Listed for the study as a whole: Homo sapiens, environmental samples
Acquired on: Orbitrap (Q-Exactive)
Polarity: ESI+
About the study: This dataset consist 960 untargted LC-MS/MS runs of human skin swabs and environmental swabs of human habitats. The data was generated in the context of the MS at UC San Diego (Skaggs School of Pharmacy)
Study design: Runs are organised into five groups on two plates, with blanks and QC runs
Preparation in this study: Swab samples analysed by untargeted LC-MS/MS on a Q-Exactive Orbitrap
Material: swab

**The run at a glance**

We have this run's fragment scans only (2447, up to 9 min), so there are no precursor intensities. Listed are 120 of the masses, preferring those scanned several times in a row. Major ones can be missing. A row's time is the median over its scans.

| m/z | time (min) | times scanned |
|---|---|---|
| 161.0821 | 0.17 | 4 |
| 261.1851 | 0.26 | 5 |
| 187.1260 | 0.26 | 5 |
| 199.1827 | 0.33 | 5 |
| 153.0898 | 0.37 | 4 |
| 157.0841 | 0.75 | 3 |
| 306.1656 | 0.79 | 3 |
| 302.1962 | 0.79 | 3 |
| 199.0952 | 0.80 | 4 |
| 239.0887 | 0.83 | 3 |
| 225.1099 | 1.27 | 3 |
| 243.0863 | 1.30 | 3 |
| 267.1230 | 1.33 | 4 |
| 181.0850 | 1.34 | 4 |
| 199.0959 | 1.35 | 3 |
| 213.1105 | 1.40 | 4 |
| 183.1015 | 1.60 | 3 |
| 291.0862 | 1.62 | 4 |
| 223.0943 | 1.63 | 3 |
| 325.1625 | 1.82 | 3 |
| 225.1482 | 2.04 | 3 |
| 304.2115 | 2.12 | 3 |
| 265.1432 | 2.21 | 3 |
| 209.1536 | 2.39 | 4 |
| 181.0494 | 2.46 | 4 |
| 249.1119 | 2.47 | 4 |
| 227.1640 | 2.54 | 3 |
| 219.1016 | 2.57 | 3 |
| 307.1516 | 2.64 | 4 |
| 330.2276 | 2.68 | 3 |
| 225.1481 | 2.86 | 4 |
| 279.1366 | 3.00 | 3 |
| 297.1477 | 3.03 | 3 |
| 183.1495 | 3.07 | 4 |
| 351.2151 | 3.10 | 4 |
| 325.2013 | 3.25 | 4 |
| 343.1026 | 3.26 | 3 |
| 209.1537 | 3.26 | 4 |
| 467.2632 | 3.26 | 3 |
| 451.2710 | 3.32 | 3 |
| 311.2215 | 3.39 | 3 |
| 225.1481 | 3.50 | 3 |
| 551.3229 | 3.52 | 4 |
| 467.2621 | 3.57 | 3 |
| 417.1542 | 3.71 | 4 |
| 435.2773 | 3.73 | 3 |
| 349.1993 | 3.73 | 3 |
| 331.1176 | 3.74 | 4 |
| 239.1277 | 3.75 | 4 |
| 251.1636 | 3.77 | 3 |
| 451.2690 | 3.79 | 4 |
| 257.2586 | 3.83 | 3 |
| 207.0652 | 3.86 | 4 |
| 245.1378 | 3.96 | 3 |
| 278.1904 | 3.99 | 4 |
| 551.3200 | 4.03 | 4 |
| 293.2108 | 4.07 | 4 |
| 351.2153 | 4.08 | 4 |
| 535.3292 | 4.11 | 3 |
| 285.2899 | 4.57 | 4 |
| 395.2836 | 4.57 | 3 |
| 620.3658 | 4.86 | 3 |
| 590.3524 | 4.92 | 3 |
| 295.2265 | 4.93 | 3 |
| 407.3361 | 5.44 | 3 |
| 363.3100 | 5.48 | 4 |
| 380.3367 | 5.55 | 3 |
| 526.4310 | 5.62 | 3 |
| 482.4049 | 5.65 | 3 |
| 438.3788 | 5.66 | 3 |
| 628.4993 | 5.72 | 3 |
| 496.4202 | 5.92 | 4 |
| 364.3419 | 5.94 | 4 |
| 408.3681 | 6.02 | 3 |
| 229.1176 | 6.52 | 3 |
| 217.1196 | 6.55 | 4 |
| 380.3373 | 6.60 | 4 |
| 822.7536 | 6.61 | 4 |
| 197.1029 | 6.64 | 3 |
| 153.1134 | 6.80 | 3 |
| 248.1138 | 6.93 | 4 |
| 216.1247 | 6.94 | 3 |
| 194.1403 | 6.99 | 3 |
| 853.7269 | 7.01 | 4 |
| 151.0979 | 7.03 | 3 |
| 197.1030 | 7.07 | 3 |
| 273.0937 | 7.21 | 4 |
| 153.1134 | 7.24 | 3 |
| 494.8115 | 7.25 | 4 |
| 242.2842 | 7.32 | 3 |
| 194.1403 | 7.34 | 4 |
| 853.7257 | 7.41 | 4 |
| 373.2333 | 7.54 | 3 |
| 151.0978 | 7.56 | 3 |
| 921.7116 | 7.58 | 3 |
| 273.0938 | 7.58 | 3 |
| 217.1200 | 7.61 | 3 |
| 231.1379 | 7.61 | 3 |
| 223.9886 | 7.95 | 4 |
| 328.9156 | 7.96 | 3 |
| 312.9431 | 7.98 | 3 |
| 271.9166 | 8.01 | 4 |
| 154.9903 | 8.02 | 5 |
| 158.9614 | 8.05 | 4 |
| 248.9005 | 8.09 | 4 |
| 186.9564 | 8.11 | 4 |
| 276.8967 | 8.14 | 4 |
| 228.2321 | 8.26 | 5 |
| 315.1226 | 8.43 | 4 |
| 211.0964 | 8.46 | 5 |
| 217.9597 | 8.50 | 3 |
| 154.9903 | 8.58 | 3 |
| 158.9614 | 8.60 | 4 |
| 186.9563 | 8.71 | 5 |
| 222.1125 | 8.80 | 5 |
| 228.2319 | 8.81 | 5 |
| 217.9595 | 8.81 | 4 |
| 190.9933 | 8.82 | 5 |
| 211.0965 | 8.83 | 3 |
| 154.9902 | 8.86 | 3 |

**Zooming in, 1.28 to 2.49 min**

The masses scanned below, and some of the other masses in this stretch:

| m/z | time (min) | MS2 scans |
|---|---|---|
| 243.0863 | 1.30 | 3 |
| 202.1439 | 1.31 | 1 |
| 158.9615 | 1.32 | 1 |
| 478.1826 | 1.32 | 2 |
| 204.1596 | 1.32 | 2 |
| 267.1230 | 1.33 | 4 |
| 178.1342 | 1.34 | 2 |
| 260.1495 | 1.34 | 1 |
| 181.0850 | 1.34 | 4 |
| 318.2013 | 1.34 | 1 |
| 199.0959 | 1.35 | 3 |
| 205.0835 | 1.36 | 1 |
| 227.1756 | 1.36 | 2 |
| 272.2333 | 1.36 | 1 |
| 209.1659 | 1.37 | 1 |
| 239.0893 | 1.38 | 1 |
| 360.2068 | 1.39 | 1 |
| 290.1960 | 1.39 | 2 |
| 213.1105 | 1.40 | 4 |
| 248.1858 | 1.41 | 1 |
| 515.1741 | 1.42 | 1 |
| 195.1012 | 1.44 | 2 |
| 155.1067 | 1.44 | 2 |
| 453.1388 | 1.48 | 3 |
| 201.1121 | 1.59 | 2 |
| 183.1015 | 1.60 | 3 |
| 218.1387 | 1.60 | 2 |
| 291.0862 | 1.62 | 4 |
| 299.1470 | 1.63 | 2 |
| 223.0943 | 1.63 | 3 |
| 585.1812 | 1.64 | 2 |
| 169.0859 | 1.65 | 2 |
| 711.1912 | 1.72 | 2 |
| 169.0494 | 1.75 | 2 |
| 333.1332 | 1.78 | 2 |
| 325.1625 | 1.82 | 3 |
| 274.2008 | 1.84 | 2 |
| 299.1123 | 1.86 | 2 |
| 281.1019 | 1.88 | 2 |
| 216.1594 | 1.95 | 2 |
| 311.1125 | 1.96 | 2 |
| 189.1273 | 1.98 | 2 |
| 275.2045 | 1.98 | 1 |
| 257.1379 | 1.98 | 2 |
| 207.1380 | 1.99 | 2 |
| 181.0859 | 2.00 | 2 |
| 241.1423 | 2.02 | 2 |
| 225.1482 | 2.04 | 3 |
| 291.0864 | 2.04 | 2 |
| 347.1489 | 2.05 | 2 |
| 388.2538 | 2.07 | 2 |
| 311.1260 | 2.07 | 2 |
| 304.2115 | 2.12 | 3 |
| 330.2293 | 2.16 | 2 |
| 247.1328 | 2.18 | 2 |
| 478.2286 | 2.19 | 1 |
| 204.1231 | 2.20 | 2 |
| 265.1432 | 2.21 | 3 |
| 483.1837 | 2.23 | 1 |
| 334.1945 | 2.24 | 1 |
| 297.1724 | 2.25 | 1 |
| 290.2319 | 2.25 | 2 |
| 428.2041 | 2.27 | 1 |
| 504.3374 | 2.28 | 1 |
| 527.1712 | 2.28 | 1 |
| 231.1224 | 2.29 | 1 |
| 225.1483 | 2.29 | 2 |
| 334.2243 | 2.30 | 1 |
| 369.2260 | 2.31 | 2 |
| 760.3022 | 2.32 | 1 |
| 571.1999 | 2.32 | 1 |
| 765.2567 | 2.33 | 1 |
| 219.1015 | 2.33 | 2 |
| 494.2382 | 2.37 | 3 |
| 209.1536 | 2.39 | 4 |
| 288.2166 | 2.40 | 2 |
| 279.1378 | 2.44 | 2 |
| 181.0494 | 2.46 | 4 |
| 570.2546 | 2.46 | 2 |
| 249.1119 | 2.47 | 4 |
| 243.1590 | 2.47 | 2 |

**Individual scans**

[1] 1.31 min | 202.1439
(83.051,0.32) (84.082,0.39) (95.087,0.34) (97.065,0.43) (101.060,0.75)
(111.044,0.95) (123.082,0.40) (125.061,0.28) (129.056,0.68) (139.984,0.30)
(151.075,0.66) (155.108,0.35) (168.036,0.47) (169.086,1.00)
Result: The ion is C10H20NO3+. This scan alone may not settle the call.

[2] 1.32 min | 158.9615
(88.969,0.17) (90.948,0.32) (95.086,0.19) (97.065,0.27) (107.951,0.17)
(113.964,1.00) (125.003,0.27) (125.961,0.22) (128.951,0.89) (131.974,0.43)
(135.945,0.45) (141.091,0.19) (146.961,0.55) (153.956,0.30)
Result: Reads as salt cluster ion.

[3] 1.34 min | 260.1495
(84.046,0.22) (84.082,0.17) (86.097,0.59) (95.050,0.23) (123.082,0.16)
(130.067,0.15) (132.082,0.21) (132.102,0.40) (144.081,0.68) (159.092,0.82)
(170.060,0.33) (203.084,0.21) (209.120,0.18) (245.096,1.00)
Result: The ion is C12H22NO5+. This scan alone may not settle the call. Much of the strong signal is not assigned to this ion.

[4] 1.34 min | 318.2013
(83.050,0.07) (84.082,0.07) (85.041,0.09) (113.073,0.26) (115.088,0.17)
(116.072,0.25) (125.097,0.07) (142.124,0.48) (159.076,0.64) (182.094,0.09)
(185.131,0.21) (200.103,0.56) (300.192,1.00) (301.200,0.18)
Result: Losses from the precursor: H2O to 300.192. Low-mass fragments fit 159.076 C6H11N2O3+. Ranked ion formulas (unconfirmed): C14H28N3O5+ 0.47. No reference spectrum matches.

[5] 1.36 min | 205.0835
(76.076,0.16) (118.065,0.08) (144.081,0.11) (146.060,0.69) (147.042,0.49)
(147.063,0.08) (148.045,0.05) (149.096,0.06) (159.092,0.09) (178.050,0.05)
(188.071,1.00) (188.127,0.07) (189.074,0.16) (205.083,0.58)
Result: Ion formula probably C10H14NaO3+. Much of the strong signal is not assigned to this ion.

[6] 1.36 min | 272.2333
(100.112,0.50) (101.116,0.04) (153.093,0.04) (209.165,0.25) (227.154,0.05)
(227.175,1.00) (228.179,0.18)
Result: Losses from the precursor: C2H7N to 227.175. Low-mass fragments fit 100.112 C6H14N+. Ranked ion formulas (unconfirmed): C14H30N3O2+ 0.20. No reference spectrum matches.

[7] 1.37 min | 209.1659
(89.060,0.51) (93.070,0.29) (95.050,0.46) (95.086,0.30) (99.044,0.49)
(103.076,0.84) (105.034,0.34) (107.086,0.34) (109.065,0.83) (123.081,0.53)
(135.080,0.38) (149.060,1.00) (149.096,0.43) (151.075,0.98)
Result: Low-mass fragments fit 149.096 C10H13O+, 135.080 C9H11O+, 123.081 C8H11O+, 109.065 C7H9O+, 107.086 C8H11+, 95.086 C7H11+, 95.050 C6H7O+, 93.070 C7H9+. Formula: undetermined. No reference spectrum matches.

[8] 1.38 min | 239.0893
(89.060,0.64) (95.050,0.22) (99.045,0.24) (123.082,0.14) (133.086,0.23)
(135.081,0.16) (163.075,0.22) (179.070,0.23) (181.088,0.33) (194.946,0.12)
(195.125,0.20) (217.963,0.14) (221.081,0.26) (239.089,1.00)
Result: Ion formula probably C10H16NaO5+. This scan alone may not settle the call.

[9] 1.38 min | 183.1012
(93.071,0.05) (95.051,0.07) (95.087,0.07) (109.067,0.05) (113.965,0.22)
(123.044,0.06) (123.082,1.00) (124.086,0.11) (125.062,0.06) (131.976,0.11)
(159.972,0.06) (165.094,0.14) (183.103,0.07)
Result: The ion is C10H15O3+. This scan alone may not settle the call. Much of the strong signal is not assigned to this ion.

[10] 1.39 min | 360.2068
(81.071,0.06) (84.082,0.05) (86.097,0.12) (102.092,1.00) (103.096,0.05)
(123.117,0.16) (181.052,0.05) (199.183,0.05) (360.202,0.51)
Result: Ranked ion formulas (unconfirmed): C23H26N3O+ 0.51. The first would be C23H25N3O as [M+H]+. If C23H26N3O+: assigned product ions: 123.117 C9H15+, 102.092 C5H12NO+, 86.097 C5H12N+. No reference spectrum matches.

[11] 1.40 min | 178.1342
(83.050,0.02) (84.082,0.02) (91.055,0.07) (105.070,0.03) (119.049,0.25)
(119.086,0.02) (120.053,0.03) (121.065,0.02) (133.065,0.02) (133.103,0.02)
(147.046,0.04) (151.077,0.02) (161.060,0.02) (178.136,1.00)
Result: Low-mass fragments fit 121.065 C8H9O+, 119.086 C9H11+, 105.070 C8H9+, 91.055 C7H7+. Commonly read as 91.055 (benzyl or tropylium), though other structures fit. Formula: undetermined. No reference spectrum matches.

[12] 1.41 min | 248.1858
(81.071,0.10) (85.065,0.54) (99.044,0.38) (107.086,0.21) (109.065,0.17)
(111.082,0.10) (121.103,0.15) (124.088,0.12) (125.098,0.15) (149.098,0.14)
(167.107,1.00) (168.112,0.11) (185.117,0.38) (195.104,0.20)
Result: Likely formula C12H22O4 ([M+NH4]+, ion C12H26NO4+).
Peak formulas, by exact mass: 85.065 C5H9O+; 99.044 C5H7O2+; 107.086 C8H11+; 109.065 C7H9O+; 167.107 C10H15O2+; 185.117 C10H17O3+

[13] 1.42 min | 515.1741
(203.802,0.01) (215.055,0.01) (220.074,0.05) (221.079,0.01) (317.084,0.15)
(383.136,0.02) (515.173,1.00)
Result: Likely formula C21H32O13 ([M+Na]+, ion C21H32NaO13+). Likely class: Organooxygen compounds.
Peak formulas, by exact mass: 215.055 C9H11O6+; 220.074 C12H12O4+•; 317.084 C11H18NaO9+; 515.173 precursor

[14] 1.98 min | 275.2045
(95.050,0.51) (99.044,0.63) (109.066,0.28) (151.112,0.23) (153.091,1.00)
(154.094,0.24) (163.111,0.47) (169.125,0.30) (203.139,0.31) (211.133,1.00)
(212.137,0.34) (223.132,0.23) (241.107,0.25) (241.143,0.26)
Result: Ion formula probably C14H28NO4+. What was isolated is the M+1 isotope of that ion.

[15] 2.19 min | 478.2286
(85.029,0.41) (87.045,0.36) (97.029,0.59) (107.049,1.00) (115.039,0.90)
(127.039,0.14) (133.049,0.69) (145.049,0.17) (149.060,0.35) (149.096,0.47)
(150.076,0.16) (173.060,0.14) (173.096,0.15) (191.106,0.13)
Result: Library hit: CC(CCc1ccc(O)cc1)OC1OC(COC2OCC(O)(CO)C2O)C(O)C(O)C1O; C21H32O11; [M+NH4]+. A positional isomer or stereoisomer could give the same spectrum.
Peak formulas, by exact mass: 85.029 C4H5O2+; 87.045 C4H7O2+; 97.029 C5H5O2+; 107.049 C7H7O+; 115.039 C5H7O3+; 127.039 C6H7O3+; 133.049 C5H9O4+; 145.049 C6H9O4+; 149.060 C9H9O2+; 149.096 C10H13O+; 150.076 C5H12NO4+; 173.060 C11H9O2+; 173.096 C12H13O+; 191.106 C12H15O2+

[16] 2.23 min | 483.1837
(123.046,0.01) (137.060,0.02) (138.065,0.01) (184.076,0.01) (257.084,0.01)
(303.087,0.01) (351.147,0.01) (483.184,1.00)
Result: Elutes with scan 15, and the two masses fit one molecule, C21H32O11, as [M+NH4]+ there and [M+Na]+ here. That would make the ion C21H32NaO11+.

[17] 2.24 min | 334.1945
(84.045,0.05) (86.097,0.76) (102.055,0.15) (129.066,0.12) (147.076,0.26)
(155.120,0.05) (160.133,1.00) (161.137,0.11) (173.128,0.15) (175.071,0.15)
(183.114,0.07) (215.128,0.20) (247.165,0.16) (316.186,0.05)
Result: Low-mass fragments fit 160.133 C8H18NO2+, 129.066 C5H9N2O2+, 102.055 C4H8NO2+, 86.097 C5H12N+, 84.045 C4H6NO+. Commonly read as 86.097 (leucine or isoleucine immonium), though other structures fit. Formula: undetermined. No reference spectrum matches.

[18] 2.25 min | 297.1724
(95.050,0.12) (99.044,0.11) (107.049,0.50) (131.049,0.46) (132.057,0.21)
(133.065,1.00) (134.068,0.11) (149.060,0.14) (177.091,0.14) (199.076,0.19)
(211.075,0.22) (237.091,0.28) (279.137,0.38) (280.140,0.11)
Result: Low-mass fragments fit 107.049 C7H7O+, 95.050 C6H7O+. Ranked ion formulas (unconfirmed): C16H26ClN2O+ 0.17. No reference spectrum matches.

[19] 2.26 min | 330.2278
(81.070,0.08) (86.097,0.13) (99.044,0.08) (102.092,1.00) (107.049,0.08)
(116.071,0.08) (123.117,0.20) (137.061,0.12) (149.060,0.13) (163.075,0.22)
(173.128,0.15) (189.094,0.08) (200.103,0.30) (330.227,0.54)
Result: Likely formula C17H31NO5 ([M+H]+, ion C17H32NO5+). This scan alone may not settle the call.
Peak formulas, by exact mass: 81.070 C6H9+; 86.097 C5H12N+; 99.044 C5H7O2+; 102.092 C5H12NO+; 107.049 C7H7O+; 116.071 C5H10NO2+; 123.117 C9H15+; 149.060 C9H9O2+; 163.075 C10H11O2+; 330.227 precursor
Structure candidates for C17H31NO5 [M+H]+, most likely first: CCOC(=O)CCC(=O)OC1CC(C)(C)N(CCO)C(C)(C)C1 (in silico) (16%); CCOC(=O)CCC(=O)OC(C)N1C(C)(C)CC(O)CC1(C)C (3%); not listed (81%)

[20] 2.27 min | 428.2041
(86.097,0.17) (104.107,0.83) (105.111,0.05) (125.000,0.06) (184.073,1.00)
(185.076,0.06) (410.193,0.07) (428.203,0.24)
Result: Likely the lipid LPC 9:1;O2 (C17H34NO9P, [M+H]+).
Peak formulas, by exact mass: 86.097 C5H12N+; 104.107 C5H14NO+; 125.000 C2H6O4P+; 184.073 C5H15NO4P+; 410.193 C17H33NO8P+ (H2O lost); 428.203 precursor

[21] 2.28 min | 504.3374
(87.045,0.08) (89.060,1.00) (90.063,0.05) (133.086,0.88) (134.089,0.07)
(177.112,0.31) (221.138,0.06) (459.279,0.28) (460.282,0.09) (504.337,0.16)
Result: [M+NH4]+ of C22H46O11; best candidate, uncertain: CCOCCOCCOCCOCCOCCOCCOCCOCCOCCOCCO. Likely class: Organooxygen compounds.
Peak formulas, by exact mass: 87.045 C4H7O2+; 89.060 C4H9O2+; 133.086 C6H13O3+; 177.112 C8H17O4+; 221.138 C10H21O5+; 459.279 C20H43O11+ (C2H7N lost); 504.337 precursor
Structure candidates for C22H46O11 [M+NH4]+, most likely first: CCOCCOCCOCCOCCOCCOCCOCCOCCOCCOCCO (63%); OCCOCCOCCOCCOCCCCOCCOCCOCCOCCOCCO (3%); not listed (34%)

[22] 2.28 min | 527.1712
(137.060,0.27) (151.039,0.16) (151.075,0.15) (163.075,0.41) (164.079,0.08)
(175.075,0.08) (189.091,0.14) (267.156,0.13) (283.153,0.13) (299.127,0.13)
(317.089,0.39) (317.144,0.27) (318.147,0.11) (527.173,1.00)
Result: Likely formula C22H32O13 ([M+Na]+, ion C22H32NaO13+). This scan alone may not settle the call.
Peak formulas, by exact mass: 137.060 C8H9O2+; 151.039 C8H7O3+; 151.075 C9H11O2+; 163.075 C10H11O2+; 175.075 C11H11O2+; 189.091 C12H13O2+; 267.156 C13H24NaO4+; 317.144 C11H25O10+; 527.173 precursor
Structure candidates for C22H32O13 [M+Na]+, most likely first: COc1cc(C=CCO)cc(OC)c1OC1OC(COC2OCC(O)(CO)C2O)C(O)C(O)C1O (13%); not listed (87%)

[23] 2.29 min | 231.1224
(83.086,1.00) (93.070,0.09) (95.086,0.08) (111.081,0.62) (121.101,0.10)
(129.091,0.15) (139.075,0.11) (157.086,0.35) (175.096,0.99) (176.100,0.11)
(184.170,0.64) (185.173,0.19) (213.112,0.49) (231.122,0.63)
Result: Likely formula C11H18O5 ([M+H]+, ion C11H19O5+).
Peak formulas, by exact mass: 83.086 C6H11+; 93.070 C7H9+; 95.086 C7H11+; 111.081 C7H11O+; 121.101 C9H13+; 129.091 C7H13O2+; 139.075 C8H11O2+ (C3H8O3 lost); 157.086 C8H13O3+ (C3H6O2 lost); 175.096 C8H15O4+ (C3H4O lost); 213.112 C11H17O4+ (H2O lost); 231.122 precursor
Structure candidates for C11H18O5 [M+H]+, most likely first: 8-(oxiran-2-ylmethoxy)-8-oxooctanoic acid, O=C(O)CCCCCCC(=O)OCC1CO1 (23%); not listed (77%)

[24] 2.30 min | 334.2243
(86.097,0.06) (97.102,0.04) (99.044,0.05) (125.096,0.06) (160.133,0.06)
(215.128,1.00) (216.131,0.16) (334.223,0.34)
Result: Low-mass fragments fit 160.133 C8H18NO2+, 125.096 C8H13O+, 86.097 C5H12N+. Formula: undetermined. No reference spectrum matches.

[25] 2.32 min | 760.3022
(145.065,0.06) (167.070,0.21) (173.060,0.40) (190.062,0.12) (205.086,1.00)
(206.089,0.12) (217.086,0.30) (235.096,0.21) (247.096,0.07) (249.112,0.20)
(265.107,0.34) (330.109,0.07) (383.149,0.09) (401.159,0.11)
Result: [M+NH4]+ of Eleutheroside E (C34H46O18); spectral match. OCC1OC(Oc2c(OC)cc(C3OCC4C(c5cc(OC)c(OC6OC(CO)C(O)C(O)C6O)c(OC)c5)OCC34)cc2OC)C(O)C(O)C1O Isomers are not excluded.
Peak formulas, by exact mass: 145.065 C10H9O+; 167.070 C9H11O3+; 173.060 C11H9O2+; 190.062 C11H10O3+•; 205.086 C12H13O3+; 217.086 C13H13O3+; 235.096 C13H15O4+; 247.096 C14H15O4+; 265.107 C14H17O5+; 383.149 C22H23O6+; 401.159 C22H25O7+

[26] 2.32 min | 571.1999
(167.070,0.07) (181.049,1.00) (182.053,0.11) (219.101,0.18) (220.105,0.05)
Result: Ion formula probably C26H35O14+.
Peak formulas, by exact mass: 167.070 C9H11O3+; 181.049 C9H9O4+; 219.101 C13H15O3+

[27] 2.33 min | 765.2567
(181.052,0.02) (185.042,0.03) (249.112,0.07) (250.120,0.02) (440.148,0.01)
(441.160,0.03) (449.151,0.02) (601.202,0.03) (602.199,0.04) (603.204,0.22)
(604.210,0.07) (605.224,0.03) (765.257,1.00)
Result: Comes out with scan 25, and together they fit one molecule, C34H46O18, as [M+NH4]+ there and [M+Na]+ here. [M+Na]+ of C34H46O18; probably Eleutheroside E, COc1cc(C2OCC3C(c4cc(OC)c(OC5OC(CO)C(O)C(O)C5O)c(OC)c4)OCC23)cc(OC)c1OC1OC(CO)C(O)C(O)C1O or a near isomer. Likely class: Lignan glycosides.
Peak formulas, by exact mass: 185.042 C6H10NaO5+; 249.112 C14H17O4+; 449.151 C15H29O15+; 602.199 C28H35NaO13+•; 603.204 C28H36NaO13+; 765.257 precursor

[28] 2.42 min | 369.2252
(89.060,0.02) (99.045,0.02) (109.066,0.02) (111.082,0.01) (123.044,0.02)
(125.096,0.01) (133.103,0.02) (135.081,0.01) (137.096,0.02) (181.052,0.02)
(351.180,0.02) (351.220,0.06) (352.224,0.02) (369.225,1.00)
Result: Low-mass fragments fit 137.096 C9H13O+, 135.081 C9H11O+, 125.096 C8H13O+, 123.044 C7H7O2+, 99.045 C5H7O2+, 89.060 C4H9O2+. Commonly read as 89.060 (polyethylene glycol unit), though other structures fit. Formula: undetermined. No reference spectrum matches.

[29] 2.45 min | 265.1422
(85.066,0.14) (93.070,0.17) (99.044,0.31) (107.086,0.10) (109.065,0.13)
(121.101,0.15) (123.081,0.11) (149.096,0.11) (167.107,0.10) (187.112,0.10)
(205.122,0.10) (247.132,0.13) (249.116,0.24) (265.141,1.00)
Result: Losses from the precursor: H2O to 247.132, C2H4O2 to 205.122. Low-mass fragments fit 149.096 C10H13O+, 123.081 C8H11O+, 121.101 C9H13+, 109.065 C7H9O+, 107.086 C8H11+, 99.044 C5H7O2+, 93.070 C7H9+. Formula: undetermined. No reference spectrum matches.

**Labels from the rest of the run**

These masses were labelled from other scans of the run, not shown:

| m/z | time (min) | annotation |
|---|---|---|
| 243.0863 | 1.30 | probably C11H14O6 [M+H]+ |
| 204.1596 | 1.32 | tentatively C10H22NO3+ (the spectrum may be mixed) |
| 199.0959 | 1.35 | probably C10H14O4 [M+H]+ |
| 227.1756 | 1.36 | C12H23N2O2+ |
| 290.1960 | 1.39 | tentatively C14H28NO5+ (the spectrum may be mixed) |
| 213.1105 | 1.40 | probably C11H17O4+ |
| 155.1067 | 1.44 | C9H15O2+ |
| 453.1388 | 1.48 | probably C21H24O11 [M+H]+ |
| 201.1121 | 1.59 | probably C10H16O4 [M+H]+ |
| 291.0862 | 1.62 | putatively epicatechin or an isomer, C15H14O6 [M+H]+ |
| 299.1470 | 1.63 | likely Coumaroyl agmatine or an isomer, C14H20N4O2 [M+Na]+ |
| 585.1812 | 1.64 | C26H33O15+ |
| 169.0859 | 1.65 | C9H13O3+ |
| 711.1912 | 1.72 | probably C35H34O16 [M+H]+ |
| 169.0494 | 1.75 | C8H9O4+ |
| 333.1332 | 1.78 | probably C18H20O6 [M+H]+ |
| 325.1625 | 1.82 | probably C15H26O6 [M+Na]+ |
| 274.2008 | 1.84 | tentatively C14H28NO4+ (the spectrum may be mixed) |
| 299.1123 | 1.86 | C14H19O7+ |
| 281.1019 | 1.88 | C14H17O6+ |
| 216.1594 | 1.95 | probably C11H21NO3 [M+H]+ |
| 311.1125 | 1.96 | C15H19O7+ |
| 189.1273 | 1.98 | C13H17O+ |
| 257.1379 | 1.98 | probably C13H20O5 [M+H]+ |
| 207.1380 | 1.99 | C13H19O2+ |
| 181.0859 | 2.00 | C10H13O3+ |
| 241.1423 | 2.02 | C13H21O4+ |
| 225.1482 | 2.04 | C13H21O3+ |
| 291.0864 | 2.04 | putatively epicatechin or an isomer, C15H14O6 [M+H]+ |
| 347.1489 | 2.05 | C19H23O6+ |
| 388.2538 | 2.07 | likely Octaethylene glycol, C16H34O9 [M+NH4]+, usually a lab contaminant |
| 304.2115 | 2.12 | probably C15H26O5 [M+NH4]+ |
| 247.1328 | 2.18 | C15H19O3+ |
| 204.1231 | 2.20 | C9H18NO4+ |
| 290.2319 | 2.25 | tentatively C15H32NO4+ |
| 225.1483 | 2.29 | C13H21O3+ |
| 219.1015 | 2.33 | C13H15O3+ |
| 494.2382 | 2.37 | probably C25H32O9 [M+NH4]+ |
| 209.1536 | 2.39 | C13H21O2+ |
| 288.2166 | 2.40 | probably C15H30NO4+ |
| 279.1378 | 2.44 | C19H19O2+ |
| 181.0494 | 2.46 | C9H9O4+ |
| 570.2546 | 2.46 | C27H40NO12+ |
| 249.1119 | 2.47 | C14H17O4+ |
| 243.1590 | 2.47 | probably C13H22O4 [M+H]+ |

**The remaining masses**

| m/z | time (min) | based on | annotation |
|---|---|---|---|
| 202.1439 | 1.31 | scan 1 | probably C10H20NO3+ |
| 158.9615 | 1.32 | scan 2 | probably a salt cluster ion |
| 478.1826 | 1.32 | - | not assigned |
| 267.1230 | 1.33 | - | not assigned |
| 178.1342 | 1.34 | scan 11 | not assigned |
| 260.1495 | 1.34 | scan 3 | probably C12H22NO5+ (the spectrum may be mixed) |
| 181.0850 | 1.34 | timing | probably [M+H-H2O]+ of the molecule that gives 199.0959 (C10H14O4) |
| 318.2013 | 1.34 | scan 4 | not assigned |
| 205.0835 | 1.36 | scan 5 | tentatively C10H14NaO3+ (the spectrum may be mixed) |
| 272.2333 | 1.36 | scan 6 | not assigned |
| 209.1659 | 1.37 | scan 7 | not assigned |
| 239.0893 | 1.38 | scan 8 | tentatively C10H16NaO5+ |
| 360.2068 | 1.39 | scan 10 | not assigned |
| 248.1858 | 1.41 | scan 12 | probably C12H22O4 [M+NH4]+ |
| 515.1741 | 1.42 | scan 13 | probably C21H32O13 [M+Na]+ |
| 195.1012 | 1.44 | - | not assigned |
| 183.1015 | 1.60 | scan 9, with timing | probably [M+H-H2O]+ of the molecule that gives 201.1121 (C10H16O4) |
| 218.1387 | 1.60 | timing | probably [M+NH4]+ of the molecule that gives 201.1121 (C10H16O4) |
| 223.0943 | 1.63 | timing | probably [M+Na]+ of the molecule that gives 201.1121 (C10H16O4) |
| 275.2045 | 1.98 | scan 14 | perhaps an isotope peak of C14H28NO4+ |
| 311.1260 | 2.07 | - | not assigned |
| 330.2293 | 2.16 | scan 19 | probably C17H31NO5 [M+H]+ |
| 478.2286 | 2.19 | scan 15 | putatively CC(CCc1ccc(O)cc1)OC1OC(COC2OCC(O)(CO)C2O)C(O)C(O)C1O or an isomer, C21H32O11 [M+NH4]+ |
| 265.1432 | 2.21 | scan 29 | not assigned |
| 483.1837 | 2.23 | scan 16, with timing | probably [M+Na]+ of the molecule that gives 478.2286 (C21H32O11) |
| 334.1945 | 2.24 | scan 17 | not assigned |
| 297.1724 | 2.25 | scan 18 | not assigned |
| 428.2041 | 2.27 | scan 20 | likely LPC 9:1;O2, C17H34NO9P [M+H]+ |
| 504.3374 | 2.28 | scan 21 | tentatively CCOCCOCCOCCOCCOCCOCCOCCOCCOCCOCCO, C22H46O11 [M+NH4]+, usually a lab contaminant |
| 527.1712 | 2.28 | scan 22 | probably C22H32O13 [M+Na]+ |
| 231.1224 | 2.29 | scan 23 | probably C11H18O5 [M+H]+ |
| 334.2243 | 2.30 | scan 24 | not assigned |
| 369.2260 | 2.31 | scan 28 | not assigned |
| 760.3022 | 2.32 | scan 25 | putatively Eleutheroside E or an isomer, C34H46O18 [M+NH4]+ |
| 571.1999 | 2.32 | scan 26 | tentatively C26H35O14+ |
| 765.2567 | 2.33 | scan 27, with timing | probably [M+Na]+ of the molecule that gives 760.3022 (putatively Eleutheroside E or an isomer) |

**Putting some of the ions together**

- At 1.35 min, 2 masses probably come from one molecule, C10H14O4: 199.0959 [M+H]+ and 181.0850 [M+H-H2O]+.
- At 1.59 min, 4 masses probably come from one molecule, C10H16O4: 201.1121 [M+H]+, 223.0943 [M+Na]+, 218.1387 [M+NH4]+ and 183.1015 [M+H-H2O]+.
- At 2.19 min, 2 masses probably come from one molecule, putatively CC(CCc1ccc(O)cc1)OC1OC(COC2OCC(O)(CO)C2O)C(O)C(O)C1O or an isomer (C21H32O11): 478.2286 [M+NH4]+ and 483.1837 [M+Na]+.
- At 2.32 min, 2 masses probably come from one molecule, putatively Eleutheroside E or an isomer (C34H46O18): 760.3022 [M+NH4]+ and 765.2567 [M+Na]+.